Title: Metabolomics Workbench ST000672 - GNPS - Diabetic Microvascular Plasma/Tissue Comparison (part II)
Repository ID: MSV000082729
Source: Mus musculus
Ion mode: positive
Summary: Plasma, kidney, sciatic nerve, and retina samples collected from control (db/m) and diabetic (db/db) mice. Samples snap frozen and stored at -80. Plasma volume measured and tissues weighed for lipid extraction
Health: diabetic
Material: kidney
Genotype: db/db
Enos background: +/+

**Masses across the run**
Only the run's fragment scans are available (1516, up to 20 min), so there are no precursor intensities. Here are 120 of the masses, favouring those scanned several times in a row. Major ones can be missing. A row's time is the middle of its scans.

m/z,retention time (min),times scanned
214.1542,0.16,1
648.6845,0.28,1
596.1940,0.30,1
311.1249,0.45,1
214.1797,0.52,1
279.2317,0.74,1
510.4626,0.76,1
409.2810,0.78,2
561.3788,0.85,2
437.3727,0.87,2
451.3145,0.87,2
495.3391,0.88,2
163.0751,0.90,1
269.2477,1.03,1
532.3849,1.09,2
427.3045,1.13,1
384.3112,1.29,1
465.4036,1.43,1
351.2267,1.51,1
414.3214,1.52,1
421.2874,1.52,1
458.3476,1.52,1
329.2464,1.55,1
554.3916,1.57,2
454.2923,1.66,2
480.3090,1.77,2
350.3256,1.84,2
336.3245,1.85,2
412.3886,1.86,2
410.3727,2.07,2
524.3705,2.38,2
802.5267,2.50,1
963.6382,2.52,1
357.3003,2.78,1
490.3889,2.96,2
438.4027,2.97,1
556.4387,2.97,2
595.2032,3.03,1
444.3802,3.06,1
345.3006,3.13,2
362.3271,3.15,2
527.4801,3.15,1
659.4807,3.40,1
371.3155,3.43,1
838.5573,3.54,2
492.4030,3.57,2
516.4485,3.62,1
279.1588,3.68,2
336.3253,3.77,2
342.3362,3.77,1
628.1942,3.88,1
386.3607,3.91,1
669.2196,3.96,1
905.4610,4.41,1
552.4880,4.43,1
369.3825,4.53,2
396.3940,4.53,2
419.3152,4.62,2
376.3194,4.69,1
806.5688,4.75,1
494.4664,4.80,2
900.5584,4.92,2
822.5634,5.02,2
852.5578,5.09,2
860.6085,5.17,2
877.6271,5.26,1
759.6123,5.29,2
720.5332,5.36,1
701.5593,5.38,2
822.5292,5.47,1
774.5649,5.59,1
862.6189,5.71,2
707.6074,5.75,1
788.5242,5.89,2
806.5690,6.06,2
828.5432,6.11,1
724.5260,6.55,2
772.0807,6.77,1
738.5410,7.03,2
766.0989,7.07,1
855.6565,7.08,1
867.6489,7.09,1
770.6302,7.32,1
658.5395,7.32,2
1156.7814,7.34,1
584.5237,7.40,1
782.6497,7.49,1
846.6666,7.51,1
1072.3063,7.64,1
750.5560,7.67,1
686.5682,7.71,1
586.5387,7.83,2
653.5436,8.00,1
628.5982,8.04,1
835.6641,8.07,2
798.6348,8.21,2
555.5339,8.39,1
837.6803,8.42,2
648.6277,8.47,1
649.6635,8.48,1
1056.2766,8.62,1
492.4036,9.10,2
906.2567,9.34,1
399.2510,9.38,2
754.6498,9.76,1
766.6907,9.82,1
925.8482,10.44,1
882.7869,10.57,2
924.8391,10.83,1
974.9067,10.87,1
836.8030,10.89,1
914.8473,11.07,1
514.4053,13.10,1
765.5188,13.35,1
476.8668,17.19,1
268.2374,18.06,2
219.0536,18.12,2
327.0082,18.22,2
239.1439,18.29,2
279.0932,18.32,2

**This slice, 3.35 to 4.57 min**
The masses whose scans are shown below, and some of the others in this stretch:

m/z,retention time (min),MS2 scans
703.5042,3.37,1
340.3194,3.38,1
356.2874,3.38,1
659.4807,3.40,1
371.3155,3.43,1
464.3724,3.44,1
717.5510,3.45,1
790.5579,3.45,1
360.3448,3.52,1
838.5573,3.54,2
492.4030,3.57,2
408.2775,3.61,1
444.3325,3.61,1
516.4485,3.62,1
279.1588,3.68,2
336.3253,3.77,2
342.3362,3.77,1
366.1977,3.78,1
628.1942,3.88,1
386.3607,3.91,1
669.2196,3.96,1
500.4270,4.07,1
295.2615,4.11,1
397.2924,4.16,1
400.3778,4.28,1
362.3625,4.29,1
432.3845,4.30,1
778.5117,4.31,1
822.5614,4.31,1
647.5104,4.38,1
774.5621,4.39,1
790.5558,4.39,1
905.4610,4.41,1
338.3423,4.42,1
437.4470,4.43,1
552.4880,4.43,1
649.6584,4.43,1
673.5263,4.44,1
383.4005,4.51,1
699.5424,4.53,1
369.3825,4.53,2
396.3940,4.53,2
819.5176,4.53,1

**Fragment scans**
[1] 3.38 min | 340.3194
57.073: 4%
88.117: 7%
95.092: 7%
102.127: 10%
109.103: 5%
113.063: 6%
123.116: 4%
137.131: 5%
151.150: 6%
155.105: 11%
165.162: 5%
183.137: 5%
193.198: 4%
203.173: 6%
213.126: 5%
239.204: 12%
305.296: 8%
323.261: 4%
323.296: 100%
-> Ion formula C21H42NO2+; adduct and structure open.
Peaks: m/z 102.127 C6H16N+ | m/z 123.116 C9H15+ | m/z 323.296 C21H39O2+ loss of NH3

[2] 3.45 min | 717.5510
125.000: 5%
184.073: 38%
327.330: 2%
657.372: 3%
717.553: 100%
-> Best ion formula, uncertain: C39H78N2O7P+.
Peaks: m/z 125.000 C2H6O4P+ | m/z 184.073 C5H15NO4P+ | m/z 717.553 precursor

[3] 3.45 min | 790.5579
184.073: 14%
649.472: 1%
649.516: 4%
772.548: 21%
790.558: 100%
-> Ion formula C42H81NO10P+; adduct and structure open.
Peaks: m/z 184.073 C5H15NO4P+ | m/z 649.516 C36H74O7P+ | m/z 772.548 C42H79NO9P+ loss of H2O | m/z 790.558 precursor

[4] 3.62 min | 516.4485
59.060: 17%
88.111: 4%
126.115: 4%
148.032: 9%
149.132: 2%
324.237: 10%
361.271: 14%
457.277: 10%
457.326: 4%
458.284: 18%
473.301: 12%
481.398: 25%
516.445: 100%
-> Fragments with one fitting formula: 149.132 C11H17+, 59.060 C2H7N2+. Formula: undetermined. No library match.

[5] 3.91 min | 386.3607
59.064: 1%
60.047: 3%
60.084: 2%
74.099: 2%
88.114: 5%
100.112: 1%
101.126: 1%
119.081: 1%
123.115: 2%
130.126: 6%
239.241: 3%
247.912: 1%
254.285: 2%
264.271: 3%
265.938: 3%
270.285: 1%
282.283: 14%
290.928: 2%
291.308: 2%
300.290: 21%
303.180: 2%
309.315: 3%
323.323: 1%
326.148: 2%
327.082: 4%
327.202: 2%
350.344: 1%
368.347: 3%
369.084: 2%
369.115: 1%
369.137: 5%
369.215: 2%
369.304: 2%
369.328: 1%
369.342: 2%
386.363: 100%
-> Fragments with one fitting formula: 119.081 C4H11N2O2+, 100.112 C6H14N+. Formula: undetermined. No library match.

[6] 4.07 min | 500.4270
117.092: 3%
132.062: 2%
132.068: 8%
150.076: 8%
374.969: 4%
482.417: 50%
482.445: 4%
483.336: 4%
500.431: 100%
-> Precursor loses H2O to 482.417. Fragments with one fitting formula: 117.092 C6H13O2+. Formula: undetermined. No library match.

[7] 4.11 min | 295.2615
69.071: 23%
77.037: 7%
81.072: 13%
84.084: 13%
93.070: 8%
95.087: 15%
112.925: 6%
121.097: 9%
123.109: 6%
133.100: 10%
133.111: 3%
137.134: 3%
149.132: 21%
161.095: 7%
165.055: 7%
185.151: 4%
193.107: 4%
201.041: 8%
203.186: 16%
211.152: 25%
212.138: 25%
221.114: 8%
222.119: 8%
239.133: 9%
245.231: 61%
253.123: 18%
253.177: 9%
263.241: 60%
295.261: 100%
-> Fragments with one fitting formula: 149.132 C11H17+, 95.087 C7H11+, 93.070 C7H9+. Formula: undetermined. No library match.

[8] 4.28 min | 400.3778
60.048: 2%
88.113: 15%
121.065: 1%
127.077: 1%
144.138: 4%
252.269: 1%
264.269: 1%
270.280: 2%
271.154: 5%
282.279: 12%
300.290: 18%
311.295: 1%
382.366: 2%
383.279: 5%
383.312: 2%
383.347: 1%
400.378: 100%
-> [M+H]+ of Cer 24:0;O2, C24H49NO3.
Peaks: m/z 121.065 C8H9O+ | m/z 127.077 C7H11O2+ | m/z 144.138 C8H18NO+ | m/z 252.269 C17H34N+ | m/z 270.280 C17H36NO+ | m/z 282.279 C18H36NO+ | m/z 300.290 C18H38NO2+ | m/z 311.295 C20H39O2+ loss of C4H11NO | m/z 400.378 precursor

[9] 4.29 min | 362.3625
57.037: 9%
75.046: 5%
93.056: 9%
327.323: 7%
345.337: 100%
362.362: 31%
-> Precursor loses NH3 to 345.337. Fragments with one fitting formula: 93.056 C3H9O3+. Formula: undetermined. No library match.

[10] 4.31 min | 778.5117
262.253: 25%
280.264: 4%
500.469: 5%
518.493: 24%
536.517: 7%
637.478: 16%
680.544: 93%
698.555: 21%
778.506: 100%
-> Formula only (level 4): C40H75NO11S, [M+H]+.
Peaks: m/z 262.253 C18H32N+ | m/z 280.264 C18H34NO+ | m/z 500.469 C30H62NO4+ | m/z 518.493 C34H64NO2+ | m/z 698.555 C40H76NO8+ loss of SO3 | m/z 778.506 precursor

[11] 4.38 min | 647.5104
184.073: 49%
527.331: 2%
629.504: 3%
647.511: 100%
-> Level 3: SM 30:1;O2 | C35H71N2O6P | [M+H]+.
Peaks: m/z 184.073 C5H15NO4P+ | m/z 629.504 C35H70N2O5P+ loss of H2O | m/z 647.511 precursor

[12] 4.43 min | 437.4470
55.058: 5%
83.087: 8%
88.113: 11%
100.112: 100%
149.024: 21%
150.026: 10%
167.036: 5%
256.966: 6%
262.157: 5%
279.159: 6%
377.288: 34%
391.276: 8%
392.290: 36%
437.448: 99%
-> Ion C28H57N2O+, likely [M+H]+ of C28H56N2O; structure open.
Peaks: m/z 83.087 C6H11+ | m/z 88.113 C5H14N+ | m/z 100.112 C6H14N+ | m/z 437.448 precursor

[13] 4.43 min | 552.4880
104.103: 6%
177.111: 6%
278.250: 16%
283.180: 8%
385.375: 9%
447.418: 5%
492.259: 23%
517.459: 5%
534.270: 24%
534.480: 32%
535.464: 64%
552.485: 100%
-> Precursor loses NH3 to 535.464, H2O to 534.480. Formula: undetermined. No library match.

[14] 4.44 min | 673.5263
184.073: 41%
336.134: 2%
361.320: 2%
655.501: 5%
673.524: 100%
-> SM 32:2;O2, C37H73N2O6P, [M+H]+; sphingomyelin by its class-specific fragments. Sum composition; the individual chains are not resolved.
Peaks: m/z 184.073 C5H15NO4P+ | m/z 673.524 precursor

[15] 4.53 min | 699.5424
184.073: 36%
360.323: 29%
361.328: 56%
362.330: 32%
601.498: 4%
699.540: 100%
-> [M+H]+ of SM 34:3;O2, C39H75N2O6P (rule-based lipid annotation).
Peaks: m/z 184.073 C5H15NO4P+ | m/z 699.540 precursor

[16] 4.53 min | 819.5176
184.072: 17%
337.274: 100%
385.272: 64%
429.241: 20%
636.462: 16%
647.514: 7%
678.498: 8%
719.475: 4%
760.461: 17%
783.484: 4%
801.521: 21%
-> Ion formula C46H76O10P+; adduct and structure open. Class: Glycerophospholipids.
Peaks: m/z 337.274 C21H37O3+ | m/z 385.272 C18H42O6P+

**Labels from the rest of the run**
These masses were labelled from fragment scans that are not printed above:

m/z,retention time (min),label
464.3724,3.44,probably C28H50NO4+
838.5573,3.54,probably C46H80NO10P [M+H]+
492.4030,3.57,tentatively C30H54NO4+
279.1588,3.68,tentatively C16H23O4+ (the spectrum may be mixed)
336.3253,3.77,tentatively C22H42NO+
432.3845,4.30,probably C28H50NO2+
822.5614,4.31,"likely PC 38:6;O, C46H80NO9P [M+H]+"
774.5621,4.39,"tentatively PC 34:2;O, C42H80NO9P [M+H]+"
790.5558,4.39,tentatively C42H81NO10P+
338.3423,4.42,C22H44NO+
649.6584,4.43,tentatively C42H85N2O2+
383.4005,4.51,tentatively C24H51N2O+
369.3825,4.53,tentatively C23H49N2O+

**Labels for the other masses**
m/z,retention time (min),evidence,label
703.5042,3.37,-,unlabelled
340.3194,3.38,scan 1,C21H42NO2+
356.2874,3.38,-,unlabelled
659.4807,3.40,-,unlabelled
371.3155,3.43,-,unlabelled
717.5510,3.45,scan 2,tentatively C39H78N2O7P+
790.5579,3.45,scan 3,C42H81NO10P+
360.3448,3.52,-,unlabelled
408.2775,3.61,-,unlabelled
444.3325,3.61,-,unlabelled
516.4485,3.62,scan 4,unlabelled
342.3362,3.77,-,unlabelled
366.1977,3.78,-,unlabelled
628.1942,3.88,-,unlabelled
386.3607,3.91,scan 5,unlabelled
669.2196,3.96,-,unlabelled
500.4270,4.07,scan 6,unlabelled
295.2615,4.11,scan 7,unlabelled
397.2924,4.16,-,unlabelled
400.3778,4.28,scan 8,"Cer 24:0;O2, C24H49NO3 [M+H]+"
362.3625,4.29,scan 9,unlabelled
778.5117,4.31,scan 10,probably C40H75NO11S [M+H]+
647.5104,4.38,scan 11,"SM 30:1;O2, C35H71N2O6P [M+H]+"
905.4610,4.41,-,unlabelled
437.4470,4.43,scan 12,probably C28H56N2O [M+H]+
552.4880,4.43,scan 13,unlabelled
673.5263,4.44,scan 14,"SM 32:2;O2, C37H73N2O6P [M+H]+"
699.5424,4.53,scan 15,"SM 34:3;O2, C39H75N2O6P [M+H]+"
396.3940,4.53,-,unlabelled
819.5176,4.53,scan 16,C46H76O10P+